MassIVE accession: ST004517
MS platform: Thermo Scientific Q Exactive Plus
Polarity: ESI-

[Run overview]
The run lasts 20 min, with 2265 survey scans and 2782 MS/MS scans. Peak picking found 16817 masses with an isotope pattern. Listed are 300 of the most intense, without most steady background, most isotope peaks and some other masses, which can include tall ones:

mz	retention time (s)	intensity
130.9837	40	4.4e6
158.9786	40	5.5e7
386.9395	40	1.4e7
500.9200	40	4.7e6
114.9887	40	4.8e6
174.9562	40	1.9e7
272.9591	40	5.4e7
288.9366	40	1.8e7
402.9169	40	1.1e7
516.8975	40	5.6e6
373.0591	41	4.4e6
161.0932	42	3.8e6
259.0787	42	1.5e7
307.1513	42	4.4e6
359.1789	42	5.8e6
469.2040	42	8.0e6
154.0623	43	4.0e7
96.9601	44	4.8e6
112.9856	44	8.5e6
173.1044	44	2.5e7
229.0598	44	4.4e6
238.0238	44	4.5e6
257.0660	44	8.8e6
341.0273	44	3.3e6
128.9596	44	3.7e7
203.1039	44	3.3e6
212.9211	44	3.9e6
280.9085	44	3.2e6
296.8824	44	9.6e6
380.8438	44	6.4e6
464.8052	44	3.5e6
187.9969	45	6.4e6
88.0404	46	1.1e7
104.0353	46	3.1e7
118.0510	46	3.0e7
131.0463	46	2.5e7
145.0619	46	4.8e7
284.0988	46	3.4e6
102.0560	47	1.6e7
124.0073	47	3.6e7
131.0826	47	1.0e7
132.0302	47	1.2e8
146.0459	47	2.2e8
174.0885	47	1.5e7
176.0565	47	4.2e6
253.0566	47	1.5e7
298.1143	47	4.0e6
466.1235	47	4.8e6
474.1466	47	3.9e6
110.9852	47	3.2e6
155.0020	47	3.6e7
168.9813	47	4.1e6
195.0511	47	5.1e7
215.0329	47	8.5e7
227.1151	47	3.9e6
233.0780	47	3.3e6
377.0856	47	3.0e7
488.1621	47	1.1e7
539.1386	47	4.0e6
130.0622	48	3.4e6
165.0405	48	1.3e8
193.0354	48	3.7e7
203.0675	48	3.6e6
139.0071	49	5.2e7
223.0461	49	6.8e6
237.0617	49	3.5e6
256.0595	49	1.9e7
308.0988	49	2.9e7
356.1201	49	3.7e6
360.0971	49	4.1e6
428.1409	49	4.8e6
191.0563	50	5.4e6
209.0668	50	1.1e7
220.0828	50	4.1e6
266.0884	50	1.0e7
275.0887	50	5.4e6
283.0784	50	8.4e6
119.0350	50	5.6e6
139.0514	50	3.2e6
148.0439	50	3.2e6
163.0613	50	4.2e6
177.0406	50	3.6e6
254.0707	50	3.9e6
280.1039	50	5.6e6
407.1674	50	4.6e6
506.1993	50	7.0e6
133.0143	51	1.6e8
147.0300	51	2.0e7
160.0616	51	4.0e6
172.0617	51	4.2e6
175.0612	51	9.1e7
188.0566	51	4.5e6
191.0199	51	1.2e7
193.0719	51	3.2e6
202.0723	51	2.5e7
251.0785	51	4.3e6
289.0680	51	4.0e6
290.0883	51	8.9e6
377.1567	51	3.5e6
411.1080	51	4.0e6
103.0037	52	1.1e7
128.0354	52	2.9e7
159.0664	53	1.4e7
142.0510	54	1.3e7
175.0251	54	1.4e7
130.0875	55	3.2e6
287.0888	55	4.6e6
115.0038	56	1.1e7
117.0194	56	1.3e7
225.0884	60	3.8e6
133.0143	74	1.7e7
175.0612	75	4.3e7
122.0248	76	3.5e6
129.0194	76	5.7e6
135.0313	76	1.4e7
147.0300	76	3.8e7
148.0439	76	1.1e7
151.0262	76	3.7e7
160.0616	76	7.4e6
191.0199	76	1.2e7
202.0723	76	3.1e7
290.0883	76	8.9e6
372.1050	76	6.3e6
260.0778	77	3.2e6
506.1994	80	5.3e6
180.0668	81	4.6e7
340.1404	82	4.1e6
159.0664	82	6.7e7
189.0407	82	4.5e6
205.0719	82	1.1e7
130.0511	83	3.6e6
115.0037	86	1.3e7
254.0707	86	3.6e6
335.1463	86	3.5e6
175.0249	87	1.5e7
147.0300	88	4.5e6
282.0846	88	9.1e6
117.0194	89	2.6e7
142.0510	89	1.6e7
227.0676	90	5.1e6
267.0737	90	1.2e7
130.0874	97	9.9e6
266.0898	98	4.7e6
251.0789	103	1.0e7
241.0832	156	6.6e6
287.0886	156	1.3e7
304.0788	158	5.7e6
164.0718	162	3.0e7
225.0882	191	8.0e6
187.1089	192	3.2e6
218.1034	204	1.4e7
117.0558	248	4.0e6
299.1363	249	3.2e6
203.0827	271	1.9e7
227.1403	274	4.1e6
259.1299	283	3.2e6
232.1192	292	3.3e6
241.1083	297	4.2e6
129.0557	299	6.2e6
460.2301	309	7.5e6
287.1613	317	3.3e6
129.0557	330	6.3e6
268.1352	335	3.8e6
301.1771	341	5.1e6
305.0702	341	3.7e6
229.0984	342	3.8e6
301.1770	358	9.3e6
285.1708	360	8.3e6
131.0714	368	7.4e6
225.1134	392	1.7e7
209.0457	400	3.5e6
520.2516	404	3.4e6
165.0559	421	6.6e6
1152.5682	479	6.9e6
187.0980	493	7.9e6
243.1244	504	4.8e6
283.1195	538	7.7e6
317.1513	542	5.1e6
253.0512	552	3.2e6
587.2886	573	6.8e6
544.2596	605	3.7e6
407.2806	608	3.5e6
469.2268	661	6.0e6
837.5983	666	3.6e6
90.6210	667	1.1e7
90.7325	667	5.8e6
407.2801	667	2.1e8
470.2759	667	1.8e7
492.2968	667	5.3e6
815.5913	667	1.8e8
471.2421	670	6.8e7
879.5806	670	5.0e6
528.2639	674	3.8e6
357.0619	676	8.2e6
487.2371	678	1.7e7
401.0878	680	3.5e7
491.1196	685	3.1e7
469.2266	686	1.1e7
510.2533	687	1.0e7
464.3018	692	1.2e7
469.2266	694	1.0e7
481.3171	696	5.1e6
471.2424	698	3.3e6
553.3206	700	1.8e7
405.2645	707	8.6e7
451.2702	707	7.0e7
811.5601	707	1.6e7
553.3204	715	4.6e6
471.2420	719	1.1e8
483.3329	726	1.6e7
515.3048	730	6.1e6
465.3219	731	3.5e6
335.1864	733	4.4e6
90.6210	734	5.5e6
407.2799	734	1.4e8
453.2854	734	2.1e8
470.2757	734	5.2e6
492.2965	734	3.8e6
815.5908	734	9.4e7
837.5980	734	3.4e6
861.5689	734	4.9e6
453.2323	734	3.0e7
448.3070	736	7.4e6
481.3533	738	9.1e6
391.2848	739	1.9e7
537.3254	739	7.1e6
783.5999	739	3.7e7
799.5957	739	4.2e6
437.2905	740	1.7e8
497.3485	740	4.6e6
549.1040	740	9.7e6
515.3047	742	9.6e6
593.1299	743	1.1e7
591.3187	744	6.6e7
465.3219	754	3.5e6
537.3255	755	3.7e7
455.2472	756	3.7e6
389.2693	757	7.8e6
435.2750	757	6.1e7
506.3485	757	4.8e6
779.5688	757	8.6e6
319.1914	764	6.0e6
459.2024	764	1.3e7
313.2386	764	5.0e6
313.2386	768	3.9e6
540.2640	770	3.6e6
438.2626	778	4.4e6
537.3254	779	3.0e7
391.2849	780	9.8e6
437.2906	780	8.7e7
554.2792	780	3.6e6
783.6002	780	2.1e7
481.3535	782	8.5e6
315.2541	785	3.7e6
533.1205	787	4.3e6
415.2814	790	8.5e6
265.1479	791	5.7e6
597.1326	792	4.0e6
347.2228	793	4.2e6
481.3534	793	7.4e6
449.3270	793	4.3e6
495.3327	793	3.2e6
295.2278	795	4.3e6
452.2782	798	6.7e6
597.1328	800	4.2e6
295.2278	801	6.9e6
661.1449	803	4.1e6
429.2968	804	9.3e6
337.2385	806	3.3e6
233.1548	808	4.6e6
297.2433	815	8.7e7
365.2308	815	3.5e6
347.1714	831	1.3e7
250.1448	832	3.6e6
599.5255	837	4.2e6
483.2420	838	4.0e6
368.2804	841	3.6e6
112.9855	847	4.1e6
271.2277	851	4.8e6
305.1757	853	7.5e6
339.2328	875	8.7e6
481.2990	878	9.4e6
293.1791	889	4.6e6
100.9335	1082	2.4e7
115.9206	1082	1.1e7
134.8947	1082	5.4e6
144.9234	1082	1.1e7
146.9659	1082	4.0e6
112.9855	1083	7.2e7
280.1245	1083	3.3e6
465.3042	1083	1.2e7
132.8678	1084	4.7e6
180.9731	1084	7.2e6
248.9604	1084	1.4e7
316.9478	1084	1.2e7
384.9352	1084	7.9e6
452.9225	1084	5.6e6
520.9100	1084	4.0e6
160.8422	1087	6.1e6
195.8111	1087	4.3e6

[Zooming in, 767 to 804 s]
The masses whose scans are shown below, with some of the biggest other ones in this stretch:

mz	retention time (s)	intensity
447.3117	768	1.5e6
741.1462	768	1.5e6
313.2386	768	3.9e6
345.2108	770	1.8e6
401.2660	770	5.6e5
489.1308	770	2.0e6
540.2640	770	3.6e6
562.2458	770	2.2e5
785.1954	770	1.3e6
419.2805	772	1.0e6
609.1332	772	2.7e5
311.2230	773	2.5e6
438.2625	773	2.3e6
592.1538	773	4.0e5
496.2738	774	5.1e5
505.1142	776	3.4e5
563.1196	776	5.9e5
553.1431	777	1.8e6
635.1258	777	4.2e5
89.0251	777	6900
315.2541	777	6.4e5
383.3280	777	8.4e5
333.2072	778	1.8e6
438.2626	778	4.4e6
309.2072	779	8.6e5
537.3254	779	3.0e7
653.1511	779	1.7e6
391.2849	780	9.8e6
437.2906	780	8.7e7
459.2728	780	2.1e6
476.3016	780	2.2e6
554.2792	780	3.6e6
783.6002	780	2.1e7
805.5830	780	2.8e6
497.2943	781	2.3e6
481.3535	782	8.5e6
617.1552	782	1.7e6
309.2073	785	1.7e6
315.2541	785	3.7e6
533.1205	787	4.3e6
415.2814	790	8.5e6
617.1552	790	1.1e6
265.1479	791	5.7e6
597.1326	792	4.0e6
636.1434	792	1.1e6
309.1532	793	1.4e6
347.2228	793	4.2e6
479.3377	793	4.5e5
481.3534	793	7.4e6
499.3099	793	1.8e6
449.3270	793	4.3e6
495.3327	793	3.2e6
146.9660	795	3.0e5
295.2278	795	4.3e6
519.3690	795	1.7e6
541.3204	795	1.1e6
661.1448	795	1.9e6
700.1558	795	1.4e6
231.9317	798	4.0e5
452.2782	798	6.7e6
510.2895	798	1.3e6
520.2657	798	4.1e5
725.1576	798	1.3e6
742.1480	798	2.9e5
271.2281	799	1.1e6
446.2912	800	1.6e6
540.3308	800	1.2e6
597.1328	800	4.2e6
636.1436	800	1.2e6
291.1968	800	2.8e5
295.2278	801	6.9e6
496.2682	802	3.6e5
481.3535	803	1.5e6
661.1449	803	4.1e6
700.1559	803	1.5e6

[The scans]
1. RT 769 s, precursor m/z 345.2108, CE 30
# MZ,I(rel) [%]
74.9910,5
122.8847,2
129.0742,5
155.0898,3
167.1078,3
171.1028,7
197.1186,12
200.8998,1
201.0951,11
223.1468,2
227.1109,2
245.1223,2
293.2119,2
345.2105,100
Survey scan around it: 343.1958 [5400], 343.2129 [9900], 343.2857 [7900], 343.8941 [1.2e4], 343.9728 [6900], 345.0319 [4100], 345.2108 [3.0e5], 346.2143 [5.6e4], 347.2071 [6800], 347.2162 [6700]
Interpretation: Likely formula C18H34O4S ([M-H]-, ion C18H33O4S-). (p = 0.98). Class: Fatty Acyls.
Assigned peaks:
  74.9910 C2H3OS-
  129.0742 C7H13S-
  155.0898 C9H15S-
  167.1078 C10H15O2-
  171.1028 C9H15O3-
  197.1186 C11H17O3-
  201.0951 C10H17O2S-
  227.1109 C12H19O2S-
  245.1223 C12H21O3S-
  293.2119 C18H29O3-
  345.2105 C18H33O4S- precursor

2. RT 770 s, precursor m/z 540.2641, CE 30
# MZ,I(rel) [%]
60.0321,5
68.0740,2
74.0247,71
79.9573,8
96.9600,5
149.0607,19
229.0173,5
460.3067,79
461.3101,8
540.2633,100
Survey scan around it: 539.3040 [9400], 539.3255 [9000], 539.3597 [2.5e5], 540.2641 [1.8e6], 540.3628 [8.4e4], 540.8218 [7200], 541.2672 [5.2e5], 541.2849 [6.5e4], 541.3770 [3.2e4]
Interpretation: Likely formula C27H43NO8S ([M-H]-, ion C27H42NO8S-). (p = 0.99). Class: Carboxylic acids and derivatives.
Assigned peaks:
  74.0247 C2H4NO2-
  96.9600 HO4S-
  149.0607 C9H9O2-
  229.0173 C9H9O5S-
  460.3067 C27H42NO5- (SO3 lost)
  540.2633 C27H42NO8S- precursor

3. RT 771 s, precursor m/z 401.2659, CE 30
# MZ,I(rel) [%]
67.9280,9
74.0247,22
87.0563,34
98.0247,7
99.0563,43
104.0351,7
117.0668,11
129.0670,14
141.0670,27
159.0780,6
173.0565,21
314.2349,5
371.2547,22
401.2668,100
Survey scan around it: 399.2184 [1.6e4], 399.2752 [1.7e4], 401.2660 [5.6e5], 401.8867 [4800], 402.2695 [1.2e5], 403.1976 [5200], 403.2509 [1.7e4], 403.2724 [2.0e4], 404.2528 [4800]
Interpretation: Likely formula C20H38N2O6 ([M-H]-, ion C20H37N2O6-). (p = 1.00). Class: Carboxylic acids and derivatives.
Assigned peaks:
  74.0247 C2H4NO2-
  87.0563 C3H7N2O-
  98.0247 C4H4NO2-
  99.0563 C4H7N2O-
  104.0351 C3H6NO3-
  117.0668 C4H9N2O2-
  129.0670 C5H9N2O2-
  141.0670 C6H9N2O2-
  159.0780 C6H11N2O3-
  173.0565 C6H9N2O4-
  371.2547 C19H35N2O5- (CH2O lost)
  401.2668 C20H37N2O6- precursor
Chance of each structure for C20H38N2O6 [M-H]-:
  CCCCCCCCCCCCC(O)CC(=O)NCC(=O)NC(CO)C(=O)O (in silico), p=12%
  CC(C)CCCCCCCCCC(O)CC(=O)NCC(=O)NC(CO)C(=O)O (in silico), p=3%
  other, p=85%

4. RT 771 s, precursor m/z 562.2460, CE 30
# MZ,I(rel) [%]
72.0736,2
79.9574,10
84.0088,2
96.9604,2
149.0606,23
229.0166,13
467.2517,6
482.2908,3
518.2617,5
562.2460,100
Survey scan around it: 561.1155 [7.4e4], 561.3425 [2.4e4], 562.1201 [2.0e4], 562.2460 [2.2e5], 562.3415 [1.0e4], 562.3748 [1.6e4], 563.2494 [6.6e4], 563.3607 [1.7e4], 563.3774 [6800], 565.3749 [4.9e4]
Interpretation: Elutes with scan 2, and the two masses fit one molecule, C27H43NO8S, as [M-H]- there and [M+Na-2H]- here. So this ion is probably C27H41NNaO8S-.
Assigned peaks:
  84.0088 C3H2NO2-
  96.9604 HO4S-
  149.0606 C9H9O2-
  467.2517 C24H37NO8-•
  562.2460 C27H41NNaO8S- precursor

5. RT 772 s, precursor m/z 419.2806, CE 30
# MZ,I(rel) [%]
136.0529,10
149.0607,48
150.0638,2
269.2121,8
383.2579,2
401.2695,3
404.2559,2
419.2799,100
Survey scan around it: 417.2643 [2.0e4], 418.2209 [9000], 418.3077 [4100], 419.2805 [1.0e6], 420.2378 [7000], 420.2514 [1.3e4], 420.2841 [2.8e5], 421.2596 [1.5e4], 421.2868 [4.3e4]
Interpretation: Likely formula C25H40O5 ([M-H]-, ion C25H39O5-). (p = 0.99). Class: Prenol lipids.
Assigned peaks:
  136.0529 C8H8O2-•
  149.0607 C9H9O2-
  269.2121 C16H29O3-
  401.2695 C25H37O4- (H2O lost)
  419.2799 C25H39O5- precursor

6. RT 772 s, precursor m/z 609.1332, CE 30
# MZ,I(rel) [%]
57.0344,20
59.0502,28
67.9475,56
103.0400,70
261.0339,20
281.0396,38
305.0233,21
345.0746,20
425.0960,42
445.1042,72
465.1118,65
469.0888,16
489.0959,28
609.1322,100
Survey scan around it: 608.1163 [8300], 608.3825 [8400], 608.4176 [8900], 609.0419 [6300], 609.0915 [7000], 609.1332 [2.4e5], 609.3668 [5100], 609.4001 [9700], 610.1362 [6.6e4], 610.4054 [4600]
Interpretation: Not annotated.

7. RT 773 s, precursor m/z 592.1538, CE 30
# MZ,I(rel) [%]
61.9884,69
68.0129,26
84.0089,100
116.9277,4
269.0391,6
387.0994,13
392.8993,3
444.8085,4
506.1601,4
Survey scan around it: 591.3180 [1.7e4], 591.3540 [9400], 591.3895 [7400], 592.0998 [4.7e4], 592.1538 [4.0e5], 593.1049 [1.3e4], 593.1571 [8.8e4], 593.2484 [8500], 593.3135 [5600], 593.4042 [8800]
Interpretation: Not annotated.

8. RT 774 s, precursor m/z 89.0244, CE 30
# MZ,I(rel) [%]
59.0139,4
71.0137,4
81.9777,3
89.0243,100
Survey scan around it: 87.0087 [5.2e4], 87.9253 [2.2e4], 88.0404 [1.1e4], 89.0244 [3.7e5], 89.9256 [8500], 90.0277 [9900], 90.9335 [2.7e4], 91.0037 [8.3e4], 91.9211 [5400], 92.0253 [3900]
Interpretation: Likely formula C3H6O3 ([M-H]-, ion C3H5O3-). (p = 0.89).
Assigned peaks:
  59.0139 C2H3O2- (CH2O lost)
  71.0137 C3H3O2- (H2O lost)
  89.0243 C3H5O3- precursor
Chance of each structure for C3H6O3 [M-H]-:
  2-(hydroxymethyl)oxiran-2-ol, OCC1(O)CO1, p=27%
  Glyceraldehyde, O=CC(O)CO, p=14%
  3-(hydroxymethyl)oxiran-2-ol, OCC1OC1O, p=14%
  Dihydroxyacetone, O=C(CO)CO, p=6%
  other, p=39%

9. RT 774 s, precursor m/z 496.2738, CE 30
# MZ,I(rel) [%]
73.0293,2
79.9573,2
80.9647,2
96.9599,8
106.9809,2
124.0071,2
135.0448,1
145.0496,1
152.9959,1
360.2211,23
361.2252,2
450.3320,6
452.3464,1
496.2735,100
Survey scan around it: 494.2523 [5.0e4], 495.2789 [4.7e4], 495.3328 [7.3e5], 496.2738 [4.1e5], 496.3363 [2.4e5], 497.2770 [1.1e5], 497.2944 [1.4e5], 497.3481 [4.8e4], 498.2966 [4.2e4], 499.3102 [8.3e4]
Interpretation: Best ion formula, uncertain: C26H42NO6S-. (p = 0.63).
Assigned peaks:
  73.0293 C3H5O2-
  80.9647 HO3S-
  96.9599 HO4S-
  106.9809 C2H3O3S-
  124.0071 C2H6NO3S-
  360.2211 C18H34NO4S-
  496.2735 C26H42NO6S- precursor

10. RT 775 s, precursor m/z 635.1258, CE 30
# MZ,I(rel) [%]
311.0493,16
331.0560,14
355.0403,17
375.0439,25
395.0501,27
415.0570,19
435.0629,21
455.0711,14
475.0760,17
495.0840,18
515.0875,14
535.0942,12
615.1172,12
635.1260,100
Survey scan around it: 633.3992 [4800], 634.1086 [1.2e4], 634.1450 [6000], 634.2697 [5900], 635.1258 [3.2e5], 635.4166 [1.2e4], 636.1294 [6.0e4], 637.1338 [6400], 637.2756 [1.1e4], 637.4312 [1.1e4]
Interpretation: Neutral losses: HF to 615.1172. Tentative formulas, best first: C36H22F3N2O4S- 0.23.

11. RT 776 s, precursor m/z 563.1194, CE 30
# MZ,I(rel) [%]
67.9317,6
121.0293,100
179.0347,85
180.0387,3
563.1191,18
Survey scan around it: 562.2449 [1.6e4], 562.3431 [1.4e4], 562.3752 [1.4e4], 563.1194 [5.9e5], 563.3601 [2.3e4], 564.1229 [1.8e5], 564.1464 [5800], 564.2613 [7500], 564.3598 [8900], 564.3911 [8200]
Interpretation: Likely formula C29H24O12 ([M-H]-, ion C29H23O12-). (p = 0.76).
Assigned peaks:
  121.0293 C7H5O2-
  179.0347 C9H7O4-
  563.1191 C29H23O12- precursor

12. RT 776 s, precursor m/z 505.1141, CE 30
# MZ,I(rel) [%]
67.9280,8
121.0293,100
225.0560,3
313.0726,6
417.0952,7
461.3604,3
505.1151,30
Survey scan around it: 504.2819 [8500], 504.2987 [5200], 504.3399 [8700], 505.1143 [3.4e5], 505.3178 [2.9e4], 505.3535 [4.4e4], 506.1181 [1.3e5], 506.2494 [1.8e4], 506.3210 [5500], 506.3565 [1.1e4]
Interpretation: Tentative formulas, best first: C19H25N2O12S- 0.14.

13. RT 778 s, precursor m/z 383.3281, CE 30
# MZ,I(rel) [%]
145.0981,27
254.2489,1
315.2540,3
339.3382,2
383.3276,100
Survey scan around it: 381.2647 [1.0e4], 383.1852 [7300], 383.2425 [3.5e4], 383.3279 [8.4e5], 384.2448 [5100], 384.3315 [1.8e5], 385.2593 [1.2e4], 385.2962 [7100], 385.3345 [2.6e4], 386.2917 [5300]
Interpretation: [M-H]- of C22H44N2O3; a weak lead is 2-amino-6-(hexadecanoylamino)hexanoic acid, CCCCCCCCCCCCCCCC(=O)NCCCCC(N)C(=O)O or something close to it. (p = 0.67). Class: Carboxylic acids and derivatives.
Assigned peaks:
  145.0981 C6H13N2O2-
  254.2489 C16H32NO-
  339.3382 C21H43N2O- (CO2 lost)
  383.3276 C22H43N2O3- precursor

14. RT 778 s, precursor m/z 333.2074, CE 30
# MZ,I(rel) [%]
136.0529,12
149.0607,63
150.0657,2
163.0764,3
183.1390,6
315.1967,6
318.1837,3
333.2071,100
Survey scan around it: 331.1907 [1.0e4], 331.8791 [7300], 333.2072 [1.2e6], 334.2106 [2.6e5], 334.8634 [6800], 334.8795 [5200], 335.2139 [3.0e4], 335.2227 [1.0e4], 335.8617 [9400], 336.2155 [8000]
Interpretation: Tentatively 7'-Carboxy-gamma-chromanol, Cc1c(O)cc2c(c1C)OC(C)(CCCC(C)CCC(=O)O)CC2 (C20H30O4, [M-H]-). (p = 0.56). Class: Benzopyrans.
Assigned peaks:
  136.0529 C8H8O2-•
  149.0607 C9H9O2-
  163.0764 C10H11O2-
  183.1390 C11H19O2-
  315.1967 C20H27O3- (H2O lost)
  333.2071 C20H29O4- precursor
Chance of each structure for C20H30O4 [M-H]-:
  7'-Carboxy-gamma-chromanol, Cc1c(O)cc2c(c1C)OC(C)(CCCC(C)CCC(=O)O)CC2, p=56%
  other, p=44%

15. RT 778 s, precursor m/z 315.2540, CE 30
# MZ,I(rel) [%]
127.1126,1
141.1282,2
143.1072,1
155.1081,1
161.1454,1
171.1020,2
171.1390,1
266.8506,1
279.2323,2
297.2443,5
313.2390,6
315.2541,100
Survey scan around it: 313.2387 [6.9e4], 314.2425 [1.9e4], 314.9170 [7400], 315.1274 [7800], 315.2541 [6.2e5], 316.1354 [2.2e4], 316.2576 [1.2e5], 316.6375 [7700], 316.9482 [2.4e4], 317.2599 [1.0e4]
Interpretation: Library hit: 9,10-Dihydroxystearic acid; C18H36O4; [M-H]-; CCCCCCCCC(O)C(O)CCCCCCCC(=O)O. In shorthand, FA 18:0;O2. Chain, branch and double-bond positions are not determined. (Lipids and lipid-like molecules / Fatty Acyls).
Assigned peaks:
  127.1126 C8H15O-
  141.1282 C9H17O-
  155.1081 C9H15O2-
  171.1020 C9H15O3-
  171.1390 C10H19O2-
  279.2323 C18H31O2- (2 H2O lost)
  297.2443 C18H33O3- (H2O lost)
  315.2541 C18H35O4- precursor

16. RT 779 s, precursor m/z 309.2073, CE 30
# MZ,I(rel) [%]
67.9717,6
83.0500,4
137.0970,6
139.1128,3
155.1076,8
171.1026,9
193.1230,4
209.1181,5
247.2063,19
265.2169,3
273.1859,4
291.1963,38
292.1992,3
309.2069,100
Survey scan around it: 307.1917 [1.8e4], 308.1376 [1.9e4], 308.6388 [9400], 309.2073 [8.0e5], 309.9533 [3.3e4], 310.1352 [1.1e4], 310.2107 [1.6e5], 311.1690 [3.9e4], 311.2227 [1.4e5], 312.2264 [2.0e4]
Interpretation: Likely formula C18H30O4 ([M-H]-, ion C18H29O4-). (p = 0.95). Class: Fatty Acyls.
Assigned peaks:
  83.0500 C5H7O-
  137.0970 C9H13O-
  139.1128 C9H15O-
  155.1076 C9H15O2-
  171.1026 C9H15O3-
  193.1230 C12H17O2-
  209.1181 C12H17O3-
  247.2063 C17H27O- (CH2O3 lost)
  265.2169 C17H29O2- (CO2 lost)
  273.1859 C18H25O2- (2 H2O lost)
  291.1963 C18H27O3- (H2O lost)
  309.2069 C18H29O4- precursor

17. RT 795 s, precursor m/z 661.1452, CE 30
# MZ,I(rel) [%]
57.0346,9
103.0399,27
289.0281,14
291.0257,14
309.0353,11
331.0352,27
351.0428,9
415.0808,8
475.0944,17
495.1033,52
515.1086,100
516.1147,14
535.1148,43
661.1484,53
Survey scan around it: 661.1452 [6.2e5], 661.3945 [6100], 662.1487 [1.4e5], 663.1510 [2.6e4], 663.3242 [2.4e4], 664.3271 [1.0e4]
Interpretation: Unassigned.

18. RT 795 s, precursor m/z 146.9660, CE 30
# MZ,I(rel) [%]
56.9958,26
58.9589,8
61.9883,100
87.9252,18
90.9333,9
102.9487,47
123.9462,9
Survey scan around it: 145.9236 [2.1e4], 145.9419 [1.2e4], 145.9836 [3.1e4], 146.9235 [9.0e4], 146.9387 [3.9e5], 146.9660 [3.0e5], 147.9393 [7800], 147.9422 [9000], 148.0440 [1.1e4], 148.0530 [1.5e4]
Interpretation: Likely inorganic or metal-containing ion. A better scan would help confirm this. (p = 0.78) The spectrum may be mixed.

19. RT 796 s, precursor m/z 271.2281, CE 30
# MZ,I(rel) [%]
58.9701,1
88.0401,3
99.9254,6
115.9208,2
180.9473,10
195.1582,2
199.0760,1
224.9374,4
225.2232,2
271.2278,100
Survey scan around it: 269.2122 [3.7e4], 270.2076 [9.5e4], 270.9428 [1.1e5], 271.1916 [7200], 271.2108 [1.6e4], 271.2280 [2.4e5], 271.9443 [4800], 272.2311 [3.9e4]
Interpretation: Ion formula C16H31O3-; adduct and structure open.

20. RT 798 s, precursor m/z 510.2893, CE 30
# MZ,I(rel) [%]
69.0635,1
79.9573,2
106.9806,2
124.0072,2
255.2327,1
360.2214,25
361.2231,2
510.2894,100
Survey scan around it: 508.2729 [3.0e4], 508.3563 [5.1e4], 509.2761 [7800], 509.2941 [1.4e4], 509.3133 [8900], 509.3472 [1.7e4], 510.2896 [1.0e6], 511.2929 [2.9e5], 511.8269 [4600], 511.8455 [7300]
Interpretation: Tentative formulas, best first: C27H44NO6S- 0.53. If right, neutral C27H45NO6S, [M-H]-. If C27H44NO6S-: fragment formulas: 360.2214 C18H34NO4S-, 255.2327 C16H31O2-, 124.0072 C2H6NO3S-, 106.9806 C2H3O3S-.

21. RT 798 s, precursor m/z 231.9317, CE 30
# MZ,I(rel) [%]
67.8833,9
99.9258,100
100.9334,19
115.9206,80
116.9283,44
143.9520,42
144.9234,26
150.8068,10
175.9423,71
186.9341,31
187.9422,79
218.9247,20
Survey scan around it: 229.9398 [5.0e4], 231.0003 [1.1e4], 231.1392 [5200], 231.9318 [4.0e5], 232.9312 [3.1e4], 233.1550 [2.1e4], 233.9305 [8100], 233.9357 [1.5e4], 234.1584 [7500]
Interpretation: Likely inorganic or metal-containing ion. (p = 0.80)

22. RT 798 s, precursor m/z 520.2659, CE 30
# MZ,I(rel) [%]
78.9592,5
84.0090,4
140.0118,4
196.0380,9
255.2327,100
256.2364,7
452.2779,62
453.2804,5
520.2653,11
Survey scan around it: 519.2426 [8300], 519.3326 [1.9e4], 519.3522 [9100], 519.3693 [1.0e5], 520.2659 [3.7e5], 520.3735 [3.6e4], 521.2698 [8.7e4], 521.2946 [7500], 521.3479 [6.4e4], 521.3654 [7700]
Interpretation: A weak lead: LPE 16:0, C21H44NO7P, [M-H+HCOONa]-. This ion alone may not settle the call. (p = 0.60).
Assigned peaks:
  78.9592 O3P-
  255.2327 C16H31O2-
  452.2779 C21H43NO7P- (CHNaO2 lost)
  520.2653 C22H44NNaO9P- precursor

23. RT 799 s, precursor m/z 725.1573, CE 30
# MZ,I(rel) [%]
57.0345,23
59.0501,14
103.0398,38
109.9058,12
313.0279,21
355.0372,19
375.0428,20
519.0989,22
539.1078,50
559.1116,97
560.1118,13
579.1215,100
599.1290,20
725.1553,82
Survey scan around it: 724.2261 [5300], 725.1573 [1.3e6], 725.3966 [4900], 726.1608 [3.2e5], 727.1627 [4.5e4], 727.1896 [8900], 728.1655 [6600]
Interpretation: Tentative formulas, best first: C25H34N4O19P- 0.10.

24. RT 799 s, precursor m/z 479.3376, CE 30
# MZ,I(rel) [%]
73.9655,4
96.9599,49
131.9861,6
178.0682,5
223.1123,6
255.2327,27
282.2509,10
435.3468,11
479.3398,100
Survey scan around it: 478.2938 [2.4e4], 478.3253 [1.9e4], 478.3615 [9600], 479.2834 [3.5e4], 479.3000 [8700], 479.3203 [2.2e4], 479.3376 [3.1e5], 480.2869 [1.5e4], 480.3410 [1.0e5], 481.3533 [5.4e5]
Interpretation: Best ion formula, uncertain: C28H47O6-.

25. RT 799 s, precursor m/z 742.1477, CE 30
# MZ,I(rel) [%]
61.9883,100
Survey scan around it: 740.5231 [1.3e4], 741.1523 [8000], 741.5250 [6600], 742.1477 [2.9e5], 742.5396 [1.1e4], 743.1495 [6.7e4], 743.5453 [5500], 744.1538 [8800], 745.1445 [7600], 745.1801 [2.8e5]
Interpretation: Tentative formulas, best first: C30H32NO21- 0.64.

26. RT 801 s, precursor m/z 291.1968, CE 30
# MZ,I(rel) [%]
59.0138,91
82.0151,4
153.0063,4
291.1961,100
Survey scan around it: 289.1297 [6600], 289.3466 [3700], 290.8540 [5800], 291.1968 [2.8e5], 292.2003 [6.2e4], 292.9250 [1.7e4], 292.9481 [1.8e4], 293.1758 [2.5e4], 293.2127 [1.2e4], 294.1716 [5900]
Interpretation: Best ion formula, uncertain: C18H27O3-. (p = 0.86).
Assigned peaks:
  59.0138 C2H3O2-
  291.1961 C18H27O3- precursor

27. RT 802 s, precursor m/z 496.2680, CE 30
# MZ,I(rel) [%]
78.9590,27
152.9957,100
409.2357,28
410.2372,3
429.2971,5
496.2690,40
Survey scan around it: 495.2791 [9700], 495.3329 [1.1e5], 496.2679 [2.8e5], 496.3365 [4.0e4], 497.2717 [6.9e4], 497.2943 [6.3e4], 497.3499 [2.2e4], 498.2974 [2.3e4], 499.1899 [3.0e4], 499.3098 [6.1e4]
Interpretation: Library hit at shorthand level: LPS 16:0 | C22H44NO9P | [M-H]-. Class: lysophosphatidylserine.
Assigned peaks:
  78.9590 O3P-
  152.9957 C3H6O5P-
  409.2357 C19H38O7P- (C3H5NO2 lost)
  496.2690 C22H43NO9P- precursor

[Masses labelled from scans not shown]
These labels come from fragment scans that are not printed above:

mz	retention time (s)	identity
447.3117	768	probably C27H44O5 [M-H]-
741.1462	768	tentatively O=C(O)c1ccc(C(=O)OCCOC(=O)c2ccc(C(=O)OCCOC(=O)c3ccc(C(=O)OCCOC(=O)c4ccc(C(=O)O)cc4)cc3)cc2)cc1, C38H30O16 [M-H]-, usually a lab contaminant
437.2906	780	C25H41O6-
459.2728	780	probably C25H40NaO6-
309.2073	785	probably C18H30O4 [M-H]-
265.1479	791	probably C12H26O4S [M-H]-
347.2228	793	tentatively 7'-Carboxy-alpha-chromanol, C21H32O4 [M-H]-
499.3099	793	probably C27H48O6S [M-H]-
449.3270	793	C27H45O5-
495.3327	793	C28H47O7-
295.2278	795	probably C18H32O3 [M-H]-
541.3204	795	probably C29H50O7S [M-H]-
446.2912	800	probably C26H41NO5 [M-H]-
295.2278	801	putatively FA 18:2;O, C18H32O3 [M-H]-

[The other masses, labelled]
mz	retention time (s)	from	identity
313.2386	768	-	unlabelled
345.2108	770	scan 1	probably C18H34O4S [M-H]-
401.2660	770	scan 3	probably C20H38N2O6 [M-H]-
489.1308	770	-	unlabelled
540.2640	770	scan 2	probably C27H43NO8S [M-H]-
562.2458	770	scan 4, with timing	probably [M+Na-2H]- of the molecule that gives 540.2640 (C27H43NO8S)
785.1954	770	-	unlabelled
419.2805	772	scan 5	probably C25H40O5 [M-H]-
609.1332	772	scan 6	unlabelled
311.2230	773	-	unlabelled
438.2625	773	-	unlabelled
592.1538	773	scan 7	unlabelled
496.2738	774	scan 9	tentatively C26H42NO6S-
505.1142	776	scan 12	unlabelled
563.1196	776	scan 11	probably C29H24O12 [M-H]-
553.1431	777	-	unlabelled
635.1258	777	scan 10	unlabelled
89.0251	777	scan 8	probably C3H6O3 [M-H]-
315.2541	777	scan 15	putatively 9,10-Dihydroxystearic acid or an isomer, C18H36O4 [M-H]-
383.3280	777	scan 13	tentatively 2-amino-6-(hexadecanoylamino)hexanoic acid or an isomer, C22H44N2O3 [M-H]-
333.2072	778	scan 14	tentatively 7'-Carboxy-gamma-chromanol, C20H30O4 [M-H]-
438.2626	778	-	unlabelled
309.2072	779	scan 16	probably C18H30O4 [M-H]-
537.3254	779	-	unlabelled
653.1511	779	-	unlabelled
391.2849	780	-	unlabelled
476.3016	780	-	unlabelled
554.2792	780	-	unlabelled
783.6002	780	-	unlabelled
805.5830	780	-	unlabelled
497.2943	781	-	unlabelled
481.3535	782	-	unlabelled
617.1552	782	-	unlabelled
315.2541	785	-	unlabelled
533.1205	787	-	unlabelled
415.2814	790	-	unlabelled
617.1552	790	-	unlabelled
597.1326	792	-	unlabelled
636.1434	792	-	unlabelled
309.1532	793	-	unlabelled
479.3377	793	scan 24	tentatively C28H47O6-
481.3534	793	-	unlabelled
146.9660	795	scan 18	probably an inorganic or metal-containing ion
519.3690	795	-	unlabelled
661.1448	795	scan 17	unlabelled
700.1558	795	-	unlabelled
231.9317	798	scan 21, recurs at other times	probably an inorganic or metal-containing ion (perhaps background, or a peak's tail)
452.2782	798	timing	probably [M-H]- of the molecule that gives 520.2657 (tentatively LPE 16:0)
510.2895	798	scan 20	unlabelled
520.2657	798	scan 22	tentatively LPE 16:0, C21H44NO7P [M-H+HCOONa]-
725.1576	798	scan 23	unlabelled
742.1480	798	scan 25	unlabelled
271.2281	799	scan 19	probably C16H31O3-
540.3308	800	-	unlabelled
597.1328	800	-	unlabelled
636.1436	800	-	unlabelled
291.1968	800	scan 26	tentatively C18H27O3-
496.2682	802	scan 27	putatively LPS 16:0, C22H44NO9P [M-H]-
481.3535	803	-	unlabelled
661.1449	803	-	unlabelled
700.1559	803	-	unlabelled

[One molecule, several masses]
- At 770 s, 2 masses probably come from one molecule, C27H43NO8S: 540.2640 [M-H]- and 562.2458 [M+Na-2H]-.
- At 798 s, 2 masses probably come from one molecule, tentatively LPE 16:0 (C21H44NO7P): 520.2657 [M-H+HCOONa]- and 452.2782 [M-H]-.